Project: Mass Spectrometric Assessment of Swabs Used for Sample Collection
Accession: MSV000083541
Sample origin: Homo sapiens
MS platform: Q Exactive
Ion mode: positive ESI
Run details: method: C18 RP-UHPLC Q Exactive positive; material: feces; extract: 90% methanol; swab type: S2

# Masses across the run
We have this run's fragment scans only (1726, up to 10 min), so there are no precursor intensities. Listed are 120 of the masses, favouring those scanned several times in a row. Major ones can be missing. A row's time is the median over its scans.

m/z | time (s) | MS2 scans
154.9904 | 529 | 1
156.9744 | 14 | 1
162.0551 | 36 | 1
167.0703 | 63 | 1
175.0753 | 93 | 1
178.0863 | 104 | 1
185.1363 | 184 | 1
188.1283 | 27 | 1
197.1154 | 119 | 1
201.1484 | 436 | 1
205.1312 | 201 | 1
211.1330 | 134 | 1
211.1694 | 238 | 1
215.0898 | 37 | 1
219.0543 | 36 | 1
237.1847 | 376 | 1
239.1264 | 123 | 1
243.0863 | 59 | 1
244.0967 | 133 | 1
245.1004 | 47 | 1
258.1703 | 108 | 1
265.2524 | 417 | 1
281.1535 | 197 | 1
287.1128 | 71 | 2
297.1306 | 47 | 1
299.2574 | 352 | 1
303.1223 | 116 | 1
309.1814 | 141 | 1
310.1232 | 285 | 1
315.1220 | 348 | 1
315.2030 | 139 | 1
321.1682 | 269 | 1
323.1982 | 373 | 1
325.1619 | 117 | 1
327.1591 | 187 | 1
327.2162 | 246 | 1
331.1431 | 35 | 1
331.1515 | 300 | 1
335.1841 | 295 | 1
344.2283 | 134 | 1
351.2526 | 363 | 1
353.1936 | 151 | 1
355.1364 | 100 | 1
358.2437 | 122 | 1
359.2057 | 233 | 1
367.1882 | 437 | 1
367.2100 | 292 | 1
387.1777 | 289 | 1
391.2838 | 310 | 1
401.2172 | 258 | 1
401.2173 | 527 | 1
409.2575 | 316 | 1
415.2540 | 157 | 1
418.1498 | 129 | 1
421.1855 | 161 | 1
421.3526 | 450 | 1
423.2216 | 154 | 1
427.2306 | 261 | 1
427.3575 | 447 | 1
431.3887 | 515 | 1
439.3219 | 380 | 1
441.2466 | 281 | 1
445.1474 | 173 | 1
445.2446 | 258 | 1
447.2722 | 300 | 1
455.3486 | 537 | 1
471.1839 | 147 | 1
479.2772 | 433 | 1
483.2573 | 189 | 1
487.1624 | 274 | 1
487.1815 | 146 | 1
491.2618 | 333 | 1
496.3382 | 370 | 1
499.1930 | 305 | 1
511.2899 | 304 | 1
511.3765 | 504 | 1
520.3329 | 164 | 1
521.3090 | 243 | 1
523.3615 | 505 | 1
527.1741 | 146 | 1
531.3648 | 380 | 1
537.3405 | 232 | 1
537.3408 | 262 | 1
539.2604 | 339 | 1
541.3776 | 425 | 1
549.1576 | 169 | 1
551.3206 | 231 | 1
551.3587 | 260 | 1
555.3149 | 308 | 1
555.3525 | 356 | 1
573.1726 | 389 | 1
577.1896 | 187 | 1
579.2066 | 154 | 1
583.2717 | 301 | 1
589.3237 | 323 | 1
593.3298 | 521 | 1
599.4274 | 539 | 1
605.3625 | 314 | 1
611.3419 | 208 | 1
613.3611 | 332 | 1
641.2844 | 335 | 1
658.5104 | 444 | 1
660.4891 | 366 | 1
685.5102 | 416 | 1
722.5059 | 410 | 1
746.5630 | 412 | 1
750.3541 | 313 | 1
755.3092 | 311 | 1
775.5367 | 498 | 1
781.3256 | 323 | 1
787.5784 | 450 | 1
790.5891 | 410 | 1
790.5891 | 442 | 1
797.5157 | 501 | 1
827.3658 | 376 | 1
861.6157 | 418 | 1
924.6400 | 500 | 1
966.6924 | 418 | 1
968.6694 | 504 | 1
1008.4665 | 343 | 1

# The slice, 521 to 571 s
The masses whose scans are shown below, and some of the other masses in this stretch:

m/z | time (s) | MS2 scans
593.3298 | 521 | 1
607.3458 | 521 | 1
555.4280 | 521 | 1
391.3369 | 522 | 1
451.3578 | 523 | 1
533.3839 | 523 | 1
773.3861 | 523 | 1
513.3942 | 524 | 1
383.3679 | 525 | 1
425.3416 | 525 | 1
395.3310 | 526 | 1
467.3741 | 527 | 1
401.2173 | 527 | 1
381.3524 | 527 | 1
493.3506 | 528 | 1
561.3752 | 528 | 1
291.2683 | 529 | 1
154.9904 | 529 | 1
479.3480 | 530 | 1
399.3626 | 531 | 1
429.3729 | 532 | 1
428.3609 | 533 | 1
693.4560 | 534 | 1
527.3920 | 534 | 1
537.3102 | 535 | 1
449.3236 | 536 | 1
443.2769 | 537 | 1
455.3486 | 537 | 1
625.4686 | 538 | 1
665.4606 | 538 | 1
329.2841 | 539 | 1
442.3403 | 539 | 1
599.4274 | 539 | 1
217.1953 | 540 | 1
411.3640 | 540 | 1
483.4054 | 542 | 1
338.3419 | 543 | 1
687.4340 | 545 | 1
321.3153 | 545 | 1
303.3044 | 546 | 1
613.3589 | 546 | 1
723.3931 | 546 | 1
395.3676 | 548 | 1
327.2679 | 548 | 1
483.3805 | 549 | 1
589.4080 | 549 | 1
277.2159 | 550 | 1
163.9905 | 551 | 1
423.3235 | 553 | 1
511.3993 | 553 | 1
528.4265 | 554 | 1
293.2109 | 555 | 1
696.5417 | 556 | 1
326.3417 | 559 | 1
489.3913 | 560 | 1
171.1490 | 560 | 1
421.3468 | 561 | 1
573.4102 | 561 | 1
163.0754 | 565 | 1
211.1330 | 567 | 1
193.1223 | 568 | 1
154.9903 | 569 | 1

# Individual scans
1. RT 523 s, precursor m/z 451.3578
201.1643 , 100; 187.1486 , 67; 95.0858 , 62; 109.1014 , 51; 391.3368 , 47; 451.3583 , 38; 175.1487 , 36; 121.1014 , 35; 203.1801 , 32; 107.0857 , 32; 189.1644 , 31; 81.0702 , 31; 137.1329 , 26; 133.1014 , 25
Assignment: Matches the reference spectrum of methyl betulonate. Formula C31H48O3, ion [M+H-H2O]+, structure C=C(C)C1CCC2(C(=O)OC)CCC3(C)C(CCC4C5(C)CCC(=O)C(C)(C)C5CCC43C)C12. Compound class: Prenol lipids.
Assigned peaks:
451.3583 precursor
391.3368 C29H43+ (loss of C2H4O2)
203.1801 C15H23+
201.1643 C15H21+
189.1644 C14H21+
187.1486 C14H19+
175.1487 C13H19+
137.1329 C10H17+
133.1014 C10H13+
121.1014 C9H13+
109.1014 C8H13+
107.0857 C8H11+
95.0858 C7H11+
81.0702 C6H9+

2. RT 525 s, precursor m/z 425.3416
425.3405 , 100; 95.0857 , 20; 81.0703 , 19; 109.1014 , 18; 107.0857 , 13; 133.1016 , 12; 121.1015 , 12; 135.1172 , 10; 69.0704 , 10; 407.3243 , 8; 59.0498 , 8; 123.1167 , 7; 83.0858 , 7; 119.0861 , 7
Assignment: The ion is C29H45O2+.
Assigned peaks:
425.3405 precursor
135.1172 C10H15+
133.1016 C10H13+
123.1167 C9H15+
121.1015 C9H13+
119.0861 C9H11+
109.1014 C8H13+
107.0857 C8H11+
95.0857 C7H11+
83.0858 C6H11+
81.0703 C6H9+
69.0704 C5H9+
59.0498 C3H7O+

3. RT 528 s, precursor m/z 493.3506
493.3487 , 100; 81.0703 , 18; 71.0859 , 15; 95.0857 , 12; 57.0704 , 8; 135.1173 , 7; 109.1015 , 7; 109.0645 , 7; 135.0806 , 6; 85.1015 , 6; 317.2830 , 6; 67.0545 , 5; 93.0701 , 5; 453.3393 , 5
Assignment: Best ion formula, uncertain: C27H50NaO6+. This scan alone may not settle the call.
Assigned peaks:
493.3487 precursor
135.1173 C10H15+
135.0806 C9H11O+
109.1015 C8H13+
109.0645 C7H9O+
95.0857 C7H11+
93.0701 C7H9+
85.1015 C6H13+
81.0703 C6H9+
71.0859 C5H11+
67.0545 C5H7+
57.0704 C4H9+

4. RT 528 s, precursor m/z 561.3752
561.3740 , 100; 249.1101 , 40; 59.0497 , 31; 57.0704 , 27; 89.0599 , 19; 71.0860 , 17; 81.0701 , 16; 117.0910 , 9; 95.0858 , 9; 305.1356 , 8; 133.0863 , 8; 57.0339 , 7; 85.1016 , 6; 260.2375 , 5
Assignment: Best ion formula, uncertain: C31H54NaO7+. This ion alone may not settle the call.
Assigned peaks:
561.3740 precursor
305.1356 C15H22NaO5+
249.1101 C12H18NaO4+
117.0910 C6H13O2+
95.0858 C7H11+
85.1016 C6H13+
81.0701 C6H9+
71.0860 C5H11+
59.0497 C3H7O+
57.0704 C4H9+
57.0339 C3H5O+

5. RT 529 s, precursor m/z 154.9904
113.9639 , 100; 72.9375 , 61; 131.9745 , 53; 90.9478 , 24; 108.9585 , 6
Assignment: Reads as inorganic or metal-containing ion.

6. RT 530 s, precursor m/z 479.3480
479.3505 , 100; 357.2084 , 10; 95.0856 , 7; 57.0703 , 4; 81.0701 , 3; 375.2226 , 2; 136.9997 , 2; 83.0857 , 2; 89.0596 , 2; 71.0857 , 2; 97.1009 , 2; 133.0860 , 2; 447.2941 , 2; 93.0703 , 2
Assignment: Best ion formula, uncertain: C30H48NaO3+. This scan alone may not settle the call.
Structure candidates for C30H48O3 [M+Na]+, most likely first:
Testosterone undecanoate, CCCCCCCCCCC(=O)OC1CCC2C3CCC4=CC(=O)CCC4(C)C3CCC12C, p=25%
something else, p=75%
Assigned peaks:
479.3505 precursor
97.1009 C7H13+
95.0856 C7H11+
93.0703 C7H9+
83.0857 C6H11+
81.0701 C6H9+
71.0857 C5H11+
57.0703 C4H9+

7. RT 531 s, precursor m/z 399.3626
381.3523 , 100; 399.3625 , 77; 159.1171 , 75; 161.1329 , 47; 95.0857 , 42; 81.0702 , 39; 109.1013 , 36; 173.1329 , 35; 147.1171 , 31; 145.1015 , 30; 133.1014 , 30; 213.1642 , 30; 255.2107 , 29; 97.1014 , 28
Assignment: The ion is C28H47O+. Likely class: Steroids and steroid derivatives.
Structure candidates, most likely first:
ergosta-5,7-dien-3betabeta-ol, CC(C)C(C)CCC(C)C1CCC2C3=CC=C4CC(O)CCC4(C)C3CCC21C as [M+H]+, p=9%
CC(C)C(C)CCC(C)C1CCC2C3C(O)C(O)C4CC(O)CCC4(C)C3CCC12C as [M+H-2H2O]+ (in silico), p=3%
something else, p=88%
Assigned peaks:
399.3625 precursor
381.3523 C28H45+ (loss of H2O)
255.2107 C19H27+
213.1642 C16H21+
173.1329 C13H17+
161.1329 C12H17+
159.1171 C12H15+
147.1171 C11H15+
145.1015 C11H13+
133.1014 C10H13+
109.1013 C8H13+
97.1014 C7H13+
95.0857 C7H11+
81.0702 C6H9+

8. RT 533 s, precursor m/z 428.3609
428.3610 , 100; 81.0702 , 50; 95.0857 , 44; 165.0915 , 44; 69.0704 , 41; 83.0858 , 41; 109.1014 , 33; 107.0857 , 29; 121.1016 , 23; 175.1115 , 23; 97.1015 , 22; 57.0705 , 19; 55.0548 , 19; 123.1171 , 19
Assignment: Best ion formula, uncertain: C29H47O2+. What was isolated is the M+1 isotope of that ion.

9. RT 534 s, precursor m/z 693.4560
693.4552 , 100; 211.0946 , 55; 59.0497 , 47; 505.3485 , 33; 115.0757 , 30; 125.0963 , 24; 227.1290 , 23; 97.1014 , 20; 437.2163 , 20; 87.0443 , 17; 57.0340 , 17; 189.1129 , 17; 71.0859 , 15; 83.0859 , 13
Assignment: Best ion formula, uncertain: C37H66NaO10+.
Assigned peaks:
693.4552 precursor
505.3485 C28H50NaO6+
437.2163 C21H34NaO8+
227.1290 C12H19O4+
211.0946 C9H16NaO4+
189.1129 C9H17O4+
125.0963 C8H13O+
115.0757 C6H11O2+
97.1014 C7H13+
87.0443 C4H7O2+
83.0859 C6H11+
71.0859 C5H11+
59.0497 C3H7O+
57.0340 C3H5O+

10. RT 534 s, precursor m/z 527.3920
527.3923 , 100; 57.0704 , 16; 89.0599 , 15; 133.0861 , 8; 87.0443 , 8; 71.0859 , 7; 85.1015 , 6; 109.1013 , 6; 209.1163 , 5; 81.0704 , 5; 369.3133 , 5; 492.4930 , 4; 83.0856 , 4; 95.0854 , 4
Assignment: Low-mass fragments fit 133.0861 C6H13O3+, 109.1013 C8H13+, 95.0854 C7H11+, 89.0599 C4H9O2+, 87.0443 C4H7O2+, 85.1015 C6H13+, 83.0856 C6H11+, 81.0704 C6H9+, 71.0859 C5H11+, 57.0704 C4H9+. No confident formula. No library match.

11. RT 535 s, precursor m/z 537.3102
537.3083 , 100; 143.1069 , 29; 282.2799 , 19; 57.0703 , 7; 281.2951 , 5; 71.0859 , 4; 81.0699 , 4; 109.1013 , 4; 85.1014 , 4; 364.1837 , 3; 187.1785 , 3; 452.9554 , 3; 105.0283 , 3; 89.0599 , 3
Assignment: Best ion formula, uncertain: C31H47NaO4P+. This ion alone may not settle the call.

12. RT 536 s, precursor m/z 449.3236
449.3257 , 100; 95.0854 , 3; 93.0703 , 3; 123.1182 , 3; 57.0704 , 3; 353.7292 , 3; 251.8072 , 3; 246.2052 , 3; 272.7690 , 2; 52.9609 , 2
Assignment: The ion is C25H46NaO5+. This ion alone may not settle the call.

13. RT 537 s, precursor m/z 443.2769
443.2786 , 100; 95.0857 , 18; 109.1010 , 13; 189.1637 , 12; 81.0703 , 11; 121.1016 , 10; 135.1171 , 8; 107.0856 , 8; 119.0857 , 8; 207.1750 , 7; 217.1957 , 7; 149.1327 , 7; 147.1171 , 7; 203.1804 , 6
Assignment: Ion C25H40NaO5+, likely [M+Na]+ of C25H40O5; structure open.
Assigned peaks:
443.2786 precursor
217.1957 C16H25+
207.1750 C14H23O+
203.1804 C15H23+
189.1637 C14H21+
149.1327 C11H17+
147.1171 C11H15+
135.1171 C10H15+
121.1016 C9H13+
119.0857 C9H11+
109.1010 C8H13+
107.0856 C8H11+
95.0857 C7H11+
81.0703 C6H9+

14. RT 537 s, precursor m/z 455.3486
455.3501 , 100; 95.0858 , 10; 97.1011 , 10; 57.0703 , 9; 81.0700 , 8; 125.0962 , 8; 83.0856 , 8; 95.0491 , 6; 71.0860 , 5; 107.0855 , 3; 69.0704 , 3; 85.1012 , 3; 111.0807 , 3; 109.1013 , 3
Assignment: Ranked ion formulas (unconfirmed): C25H47N2O5+ 0.67. Under C25H47N2O5+: peaks explained: 125.0962 C8H13O+, 111.0807 C7H11O+, 109.1013 C8H13+, 107.0855 C8H11+, 97.1011 C7H13+, 95.0858 C7H11+, 95.0491 C6H7O+, 85.1012 C6H13+, 83.0856 C6H11+, 81.0700 C6H9+, 71.0860 C5H11+, 69.0704 C5H9+, 57.0703 C4H9+. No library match.

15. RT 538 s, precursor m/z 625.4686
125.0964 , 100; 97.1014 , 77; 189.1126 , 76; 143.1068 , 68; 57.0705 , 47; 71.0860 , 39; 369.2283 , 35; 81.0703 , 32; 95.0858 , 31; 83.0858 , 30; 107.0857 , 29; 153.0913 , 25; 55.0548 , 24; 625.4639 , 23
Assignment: Ranked ion formulas (unconfirmed): C36H65O8+ 0.61. If right, neutral C36H64O8, [M+H]+. Under C36H65O8+: fragments: 369.2283 C20H33O6+, 189.1126 C9H17O4+, 153.0913 C9H13O2+, 143.1068 C8H15O2+, 125.0964 C8H13O+, 107.0857 C8H11+, 97.1014 C7H13+, 95.0858 C7H11+, 83.0858 C6H11+, 81.0703 C6H9+, 71.0860 C5H11+, 57.0705 C4H9+, 55.0548 C4H7+. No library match.

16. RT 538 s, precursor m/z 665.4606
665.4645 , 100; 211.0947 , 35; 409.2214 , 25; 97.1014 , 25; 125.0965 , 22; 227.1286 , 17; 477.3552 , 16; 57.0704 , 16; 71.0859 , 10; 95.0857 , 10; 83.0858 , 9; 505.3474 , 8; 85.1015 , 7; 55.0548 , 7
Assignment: Best ion formula, uncertain: C36H66NaO9+.
Assigned peaks:
665.4645 precursor
477.3552 C27H50NaO5+
409.2214 C20H34NaO7+
227.1286 C12H19O4+
211.0947 C9H16NaO4+
125.0965 C8H13O+
97.1014 C7H13+
95.0857 C7H11+
85.1015 C6H13+
83.0858 C6H11+
71.0859 C5H11+
57.0704 C4H9+
55.0548 C4H7+

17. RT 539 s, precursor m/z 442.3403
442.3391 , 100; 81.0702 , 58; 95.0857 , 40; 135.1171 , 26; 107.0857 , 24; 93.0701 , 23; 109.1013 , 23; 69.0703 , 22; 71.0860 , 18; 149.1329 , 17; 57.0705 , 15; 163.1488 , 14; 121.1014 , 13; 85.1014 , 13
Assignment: Low-mass fragments fit 163.1488 C12H19+, 149.1329 C11H17+, 135.1171 C10H15+, 121.1014 C9H13+, 109.1013 C8H13+, 107.0857 C8H11+, 95.0857 C7H11+, 93.0701 C7H9+, 85.1014 C6H13+, 81.0702 C6H9+, 71.0860 C5H11+, 69.0703 C5H9+, 57.0705 C4H9+. No confident formula. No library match.

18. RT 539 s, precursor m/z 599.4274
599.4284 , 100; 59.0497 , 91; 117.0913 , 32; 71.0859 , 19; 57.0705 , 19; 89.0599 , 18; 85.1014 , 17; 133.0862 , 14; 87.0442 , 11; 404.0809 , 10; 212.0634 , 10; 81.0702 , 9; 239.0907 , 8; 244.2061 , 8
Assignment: Low-mass fragments fit 133.0862 C6H13O3+, 117.0913 C6H13O2+, 89.0599 C4H9O2+, 87.0442 C4H7O2+, 85.1014 C6H13+, 81.0702 C6H9+, 71.0859 C5H11+, 59.0497 C3H7O+, 57.0705 C4H9+. Ranked ion formulas (unconfirmed): C32H59N2O8+ 0.29. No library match.

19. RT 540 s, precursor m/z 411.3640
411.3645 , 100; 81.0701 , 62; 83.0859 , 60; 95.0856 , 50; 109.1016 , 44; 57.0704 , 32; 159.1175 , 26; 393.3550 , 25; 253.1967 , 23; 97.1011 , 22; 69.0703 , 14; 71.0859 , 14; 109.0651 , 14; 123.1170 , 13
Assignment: Ion C29H47O+, likely [M+H]+ of C29H46O; structure open. Likely class: Steroids and steroid derivatives.
Structure candidates, most likely first:
Stigmasta-3,5-dien-7-one, CCC(CCC(C)C1CCC2C3C(=O)C=C4C=CCCC4(C)C3CCC12C)C(C)C as [M+H]+, p=16%
CCC(CCC(C)C1CCC2C3C(=O)C=C4CC(O)CCC4(C)C3CCC12C)C(C)C as [M+H-H2O]+, p=6%
Stigmasta-4,6-dien-3-one, CCC(CCC(C)C1CCC2C3C=CC4=CC(=O)CCC4(C)C3CCC12C)C(C)C as [M+H]+, p=4%
something else, p=74%
Assigned peaks:
411.3645 precursor
253.1967 C19H25+
159.1175 C12H15+
123.1170 C9H15+
109.1016 C8H13+
109.0651 C7H9O+
97.1011 C7H13+
95.0856 C7H11+
83.0859 C6H11+
81.0701 C6H9+
71.0859 C5H11+
69.0703 C5H9+
57.0704 C4H9+

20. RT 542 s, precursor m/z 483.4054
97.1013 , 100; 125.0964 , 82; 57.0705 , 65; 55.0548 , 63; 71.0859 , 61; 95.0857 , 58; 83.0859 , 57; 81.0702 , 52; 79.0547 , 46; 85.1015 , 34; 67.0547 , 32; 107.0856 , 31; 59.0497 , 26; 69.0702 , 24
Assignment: Best ion formula, uncertain: C29H55O5+. This scan alone may not settle the call.
Assigned peaks:
125.0964 C8H13O+
107.0856 C8H11+
97.1013 C7H13+
95.0857 C7H11+
85.1015 C6H13+
83.0859 C6H11+
81.0702 C6H9+
79.0547 C6H7+
71.0859 C5H11+
69.0702 C5H9+
67.0547 C5H7+
59.0497 C3H7O+
57.0705 C4H9+
55.0548 C4H7+

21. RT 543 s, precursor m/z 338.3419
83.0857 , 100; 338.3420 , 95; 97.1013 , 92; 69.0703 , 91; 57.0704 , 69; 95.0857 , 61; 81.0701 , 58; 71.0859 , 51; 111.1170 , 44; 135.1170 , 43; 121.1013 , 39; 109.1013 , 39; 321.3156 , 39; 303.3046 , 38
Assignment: Ion C22H44NO+, likely [M+H]+ of C22H43NO; structure open.
Assigned peaks:
338.3420 precursor
321.3156 C22H41O+ (loss of NH3)
303.3046 C22H39+ (loss of H2O + NH3)
135.1170 C10H15+
121.1013 C9H13+
111.1170 C8H15+
109.1013 C8H13+
97.1013 C7H13+
95.0857 C7H11+
83.0857 C6H11+
81.0701 C6H9+
71.0859 C5H11+
69.0703 C5H9+
57.0704 C4H9+

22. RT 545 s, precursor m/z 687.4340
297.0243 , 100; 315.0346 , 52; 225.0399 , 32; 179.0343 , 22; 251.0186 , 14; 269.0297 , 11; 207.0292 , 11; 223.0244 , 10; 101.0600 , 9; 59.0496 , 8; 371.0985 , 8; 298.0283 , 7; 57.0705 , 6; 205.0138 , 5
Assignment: Low-mass fragments fit 101.0600 C5H9O2+, 59.0496 C3H7O+, 57.0705 C4H9+. No confident formula. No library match.

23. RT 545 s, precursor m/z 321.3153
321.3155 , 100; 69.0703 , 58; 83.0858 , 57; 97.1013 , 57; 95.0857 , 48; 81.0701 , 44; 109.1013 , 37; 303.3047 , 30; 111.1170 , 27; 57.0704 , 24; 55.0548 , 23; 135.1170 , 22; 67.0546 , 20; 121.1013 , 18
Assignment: Appears at about the same time as scan 21, and the two masses fit one molecule, C22H43NO, as [M+H]+ there and [M+H-NH3]+ here. So this ion is probably C22H41O+.
Assigned peaks:
321.3155 precursor
303.3047 C22H39+ (loss of H2O)
135.1170 C10H15+
121.1013 C9H13+
111.1170 C8H15+
109.1013 C8H13+
97.1013 C7H13+
95.0857 C7H11+
83.0858 C6H11+
81.0701 C6H9+
69.0703 C5H9+
67.0546 C5H7+
57.0704 C4H9+
55.0548 C4H7+

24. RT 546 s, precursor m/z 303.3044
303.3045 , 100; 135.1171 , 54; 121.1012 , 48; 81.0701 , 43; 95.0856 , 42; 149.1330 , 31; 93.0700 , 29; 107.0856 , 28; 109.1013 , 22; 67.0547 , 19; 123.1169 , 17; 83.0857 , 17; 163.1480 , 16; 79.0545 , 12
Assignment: The ion is C22H39+. Possibly formed in the source.
Assigned peaks:
303.3045 precursor
163.1480 C12H19+
149.1330 C11H17+
135.1171 C10H15+
123.1169 C9H15+
121.1012 C9H13+
109.1013 C8H13+
107.0856 C8H11+
95.0856 C7H11+
93.0700 C7H9+
83.0857 C6H11+
81.0701 C6H9+
79.0545 C6H7+
67.0547 C5H7+

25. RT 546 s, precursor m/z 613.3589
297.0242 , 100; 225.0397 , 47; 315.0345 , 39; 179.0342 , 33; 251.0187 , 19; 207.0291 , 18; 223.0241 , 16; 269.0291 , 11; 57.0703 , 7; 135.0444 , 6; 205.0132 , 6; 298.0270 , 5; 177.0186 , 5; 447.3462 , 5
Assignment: Ranked ion formulas (unconfirmed): C32H53O11+ 0.67. If right, neutral C32H52O11, [M+H]+. Under C32H53O11+: peaks explained: 447.3462 C28H47O4+, 315.0345 C12H11O10+, 297.0242 C12H9O9+, 269.0291 C11H9O8+, 251.0187 C11H7O7+, 225.0397 C10H9O6+, 223.0241 C10H7O6+, 207.0291 C10H7O5+, 179.0342 C9H7O4+, 177.0186 C9H5O4+, 135.0444 C8H7O2+, 57.0703 C4H9+. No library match.

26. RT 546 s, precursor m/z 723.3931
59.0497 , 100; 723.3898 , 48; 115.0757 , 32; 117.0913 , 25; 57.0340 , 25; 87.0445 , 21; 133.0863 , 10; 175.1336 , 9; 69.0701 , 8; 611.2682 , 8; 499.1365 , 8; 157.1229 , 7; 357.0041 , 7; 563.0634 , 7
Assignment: Low-mass fragments fit 157.1229 C9H17O2+, 133.0863 C6H13O3+, 117.0913 C6H13O2+, 115.0757 C6H11O2+, 87.0445 C4H7O2+, 69.0701 C5H9+, 59.0497 C3H7O+, 57.0340 C3H5O+. Ranked ion formulas (unconfirmed): C42H59O8S+ 0.44; C36H60NaO13+ 0.27; C38H59O13+ 0.15. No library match.

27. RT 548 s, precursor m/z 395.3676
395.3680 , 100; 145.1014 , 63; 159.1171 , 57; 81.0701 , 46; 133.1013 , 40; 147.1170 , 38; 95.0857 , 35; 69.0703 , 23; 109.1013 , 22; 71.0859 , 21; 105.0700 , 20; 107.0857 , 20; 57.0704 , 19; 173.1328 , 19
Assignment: Ion C29H47+, likely [M+H-2H2O]+ of C29H50O2; structure open. Likely class: Steroids and steroid derivatives.
Assigned peaks:
395.3680 precursor
173.1328 C13H17+
159.1171 C12H15+
147.1170 C11H15+
145.1014 C11H13+
133.1013 C10H13+
109.1013 C8H13+
107.0857 C8H11+
105.0700 C8H9+
95.0857 C7H11+
81.0701 C6H9+
71.0859 C5H11+
69.0703 C5H9+
57.0704 C4H9+

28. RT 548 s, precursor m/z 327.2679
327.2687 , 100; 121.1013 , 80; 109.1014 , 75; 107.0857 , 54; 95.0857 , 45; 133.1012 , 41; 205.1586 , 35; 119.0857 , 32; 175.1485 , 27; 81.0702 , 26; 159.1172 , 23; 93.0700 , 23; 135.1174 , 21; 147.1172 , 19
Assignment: The ion is C23H35O+.
Assigned peaks:
327.2687 precursor
205.1586 C14H21O+
175.1485 C13H19+
159.1172 C12H15+
147.1172 C11H15+
135.1174 C10H15+
133.1012 C10H13+
121.1013 C9H13+
119.0857 C9H11+
109.1014 C8H13+
107.0857 C8H11+
95.0857 C7H11+
93.0700 C7H9+
81.0702 C6H9+

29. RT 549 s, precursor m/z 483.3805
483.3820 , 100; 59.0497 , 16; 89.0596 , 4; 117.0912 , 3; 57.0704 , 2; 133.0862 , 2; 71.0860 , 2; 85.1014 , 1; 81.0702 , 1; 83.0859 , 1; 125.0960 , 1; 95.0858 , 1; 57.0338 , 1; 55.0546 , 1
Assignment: Low-mass fragments fit 133.0862 C6H13O3+, 117.0912 C6H13O2+, 95.0858 C7H11+, 89.0596 C4H9O2+, 85.1014 C6H13+, 83.0859 C6H11+, 81.0702 C6H9+, 71.0860 C5H11+, 59.0497 C3H7O+, 57.0704 C4H9+, 57.0338 C3H5O+, 55.0546 C4H7+. No confident formula. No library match.

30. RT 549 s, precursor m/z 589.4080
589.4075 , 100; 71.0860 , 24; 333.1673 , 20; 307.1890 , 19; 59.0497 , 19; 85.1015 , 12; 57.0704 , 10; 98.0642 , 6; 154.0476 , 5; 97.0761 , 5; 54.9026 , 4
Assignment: Low-mass fragments fit 97.0761 C5H9N2+, 85.1015 C6H13+, 71.0860 C5H11+, 59.0497 C3H7O+, 57.0704 C4H9+. Ranked ion formulas (unconfirmed): C33H58NaO7+ 0.43. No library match.

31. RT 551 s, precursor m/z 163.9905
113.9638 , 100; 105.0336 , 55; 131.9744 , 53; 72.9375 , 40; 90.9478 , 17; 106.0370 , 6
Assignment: Reads as inorganic or metal-containing ion.

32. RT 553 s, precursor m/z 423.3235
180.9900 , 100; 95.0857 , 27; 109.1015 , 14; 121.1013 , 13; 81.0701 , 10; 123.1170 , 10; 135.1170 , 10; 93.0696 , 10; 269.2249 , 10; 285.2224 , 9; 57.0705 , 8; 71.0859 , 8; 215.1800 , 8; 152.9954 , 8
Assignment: Low-mass fragments fit 135.1170 C10H15+, 123.1170 C9H15+, 121.1013 C9H13+, 109.1015 C8H13+, 95.0857 C7H11+, 93.0696 C7H9+, 81.0701 C6H9+, 71.0859 C5H11+, 57.0705 C4H9+. No confident formula. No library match.

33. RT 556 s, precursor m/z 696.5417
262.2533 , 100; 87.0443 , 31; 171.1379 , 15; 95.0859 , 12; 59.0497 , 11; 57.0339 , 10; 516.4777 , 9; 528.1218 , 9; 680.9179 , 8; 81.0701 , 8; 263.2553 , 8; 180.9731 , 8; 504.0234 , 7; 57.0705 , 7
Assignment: Best ion formula, uncertain: C40H74NO8+. This spectrum alone may not be enough to confirm it.
Assigned peaks:
516.4777 C34H62NO2+
262.2533 C18H32N+
171.1379 C10H19O2+
95.0859 C7H11+
87.0443 C4H7O2+
81.0701 C6H9+
59.0497 C3H7O+
57.0705 C4H9+
57.0339 C3H5O+

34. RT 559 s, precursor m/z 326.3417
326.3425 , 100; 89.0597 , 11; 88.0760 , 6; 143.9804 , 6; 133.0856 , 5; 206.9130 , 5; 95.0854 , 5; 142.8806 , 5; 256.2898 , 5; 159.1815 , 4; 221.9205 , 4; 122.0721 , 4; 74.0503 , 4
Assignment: The ion is C21H44NO+. This scan alone may not settle the call.

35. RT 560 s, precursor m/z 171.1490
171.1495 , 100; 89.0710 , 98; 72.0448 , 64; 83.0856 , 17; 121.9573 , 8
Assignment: Ion C9H19N2O+, likely [M+H]+ of C9H18N2O; structure open.
Structure candidates for C9H18N2O [M+H]+, most likely first:
3-Cyclohexyl-1,1-dimethylurea, CN(C)C(=O)NC1CCCCC1, p=28%
something else, p=72%
Assigned peaks:
171.1495 precursor
89.0710 C3H9N2O+ (loss of C6H10)
83.0856 C6H11+ (loss of C3H8N2O)
72.0448 C3H6NO+ (loss of C6H13N)

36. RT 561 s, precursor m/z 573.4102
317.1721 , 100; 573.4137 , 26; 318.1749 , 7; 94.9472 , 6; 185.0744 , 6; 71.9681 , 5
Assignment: Best ion formula, uncertain: C33H58NaO6+. This ion alone may not settle the call.
Assigned peaks:
573.4137 precursor
317.1721 C17H26NaO4+

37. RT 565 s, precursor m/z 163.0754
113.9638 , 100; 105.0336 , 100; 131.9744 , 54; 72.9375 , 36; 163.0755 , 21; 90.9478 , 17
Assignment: The ion is C10H11O2+. Much of the strong signal is not assigned to this ion.

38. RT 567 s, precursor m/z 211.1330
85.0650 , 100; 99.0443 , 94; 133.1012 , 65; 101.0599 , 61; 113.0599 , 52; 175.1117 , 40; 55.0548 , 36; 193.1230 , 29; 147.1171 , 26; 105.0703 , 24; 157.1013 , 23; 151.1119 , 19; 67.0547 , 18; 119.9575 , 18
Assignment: The ion is C12H19O3+.
Assigned peaks:
193.1230 C12H17O2+ (loss of H2O)
175.1117 C12H15O+ (loss of 2 H2O)
157.1013 C12H13+ (loss of 3 H2O)
151.1119 C10H15O+ (loss of C2H4O2)
147.1171 C11H15+ (loss of CH2O2 + H2O)
133.1012 C10H13+ (loss of C2H6O3)
113.0599 C6H9O2+ (loss of C6H10O)
105.0703 C8H9+
101.0599 C5H9O2+
99.0443 C5H7O2+
85.0650 C5H9O+
67.0547 C5H7+
55.0548 C4H7+

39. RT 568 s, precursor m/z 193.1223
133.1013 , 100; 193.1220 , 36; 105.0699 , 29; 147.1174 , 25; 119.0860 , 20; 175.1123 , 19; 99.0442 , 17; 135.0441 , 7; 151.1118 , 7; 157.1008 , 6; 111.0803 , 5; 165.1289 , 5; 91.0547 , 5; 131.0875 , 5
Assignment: The ion is C12H17O2+.
Assigned peaks:
193.1220 precursor
175.1123 C12H15O+ (loss of H2O)
157.1008 C12H13+ (loss of 2 H2O)
151.1118 C10H15O+ (loss of C2H2O)
147.1174 C11H15+ (loss of CH2O2)
135.0441 C8H7O2+ (loss of C4H10)
133.1013 C10H13+ (loss of C2H4O2)
119.0860 C9H11+ (loss of C3H6O2)
111.0803 C7H11O+ (loss of C5H6O)
105.0699 C8H9+ (loss of C4H8O2)
99.0442 C5H7O2+ (loss of C7H10)
91.0547 C7H7+

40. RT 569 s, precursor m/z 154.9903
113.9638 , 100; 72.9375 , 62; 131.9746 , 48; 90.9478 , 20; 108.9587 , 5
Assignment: Reads as inorganic or metal-containing ion.

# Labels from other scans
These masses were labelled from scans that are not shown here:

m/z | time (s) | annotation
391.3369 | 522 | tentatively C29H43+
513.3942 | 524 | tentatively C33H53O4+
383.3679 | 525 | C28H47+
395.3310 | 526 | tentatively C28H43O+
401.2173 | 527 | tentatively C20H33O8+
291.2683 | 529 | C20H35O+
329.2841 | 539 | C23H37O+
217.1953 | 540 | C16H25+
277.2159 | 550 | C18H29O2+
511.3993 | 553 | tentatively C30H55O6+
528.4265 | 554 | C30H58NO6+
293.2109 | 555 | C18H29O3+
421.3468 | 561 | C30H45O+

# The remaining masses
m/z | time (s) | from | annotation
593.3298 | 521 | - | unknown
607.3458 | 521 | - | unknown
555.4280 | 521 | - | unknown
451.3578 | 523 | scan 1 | putatively methyl betulonate, C31H48O3 [M+H-H2O]+
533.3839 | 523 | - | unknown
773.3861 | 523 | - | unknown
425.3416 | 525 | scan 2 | C29H45O2+
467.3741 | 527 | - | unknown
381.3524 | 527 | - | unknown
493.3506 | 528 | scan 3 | tentatively C27H50NaO6+
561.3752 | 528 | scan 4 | tentatively C31H54NaO7+
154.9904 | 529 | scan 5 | probably an inorganic or metal-containing ion
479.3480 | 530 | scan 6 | tentatively C30H48NaO3+
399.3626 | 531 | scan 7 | C28H47O+
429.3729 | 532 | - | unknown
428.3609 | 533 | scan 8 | perhaps an isotope peak of C29H47O2+
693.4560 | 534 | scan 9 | tentatively C37H66NaO10+
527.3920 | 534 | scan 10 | unknown
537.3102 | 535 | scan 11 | tentatively C31H47NaO4P+
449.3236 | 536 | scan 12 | probably C25H46NaO5+
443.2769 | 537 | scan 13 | probably C25H40O5 [M+Na]+
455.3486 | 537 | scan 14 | unknown
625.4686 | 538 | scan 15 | unknown
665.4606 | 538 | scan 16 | tentatively C36H66NaO9+
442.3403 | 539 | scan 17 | unknown
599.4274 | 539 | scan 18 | unknown
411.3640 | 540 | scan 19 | probably C29H46O [M+H]+
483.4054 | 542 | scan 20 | tentatively C29H55O5+
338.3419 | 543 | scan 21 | probably C22H43NO [M+H]+
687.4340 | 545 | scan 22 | unknown
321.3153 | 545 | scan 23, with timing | probably [M+H-NH3]+ of the molecule that gives 338.3419 (C22H43NO)
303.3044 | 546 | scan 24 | C22H39+
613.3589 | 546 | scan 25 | unknown
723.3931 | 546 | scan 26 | unknown
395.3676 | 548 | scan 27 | probably C29H50O2 [M+H-2H2O]+
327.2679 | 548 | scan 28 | C23H35O+
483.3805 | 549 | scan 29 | unknown
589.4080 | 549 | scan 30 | unknown
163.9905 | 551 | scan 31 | probably an inorganic or metal-containing ion
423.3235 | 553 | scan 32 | unknown
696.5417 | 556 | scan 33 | tentatively C40H74NO8+
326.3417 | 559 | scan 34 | probably C21H44NO+
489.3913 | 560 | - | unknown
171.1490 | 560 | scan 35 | probably C9H18N2O [M+H]+
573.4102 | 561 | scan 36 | tentatively C33H58NaO6+
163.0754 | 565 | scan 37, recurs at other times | probably C10H11O2+ (the spectrum may be mixed) (perhaps background, or a peak's tail)
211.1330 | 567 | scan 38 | C12H19O3+
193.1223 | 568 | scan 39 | C12H17O2+
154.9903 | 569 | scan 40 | probably an inorganic or metal-containing ion

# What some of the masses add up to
- At 543 s, 2 masses probably come from one molecule, C22H43NO: 338.3419 [M+H]+ and 321.3153 [M+H-NH3]+.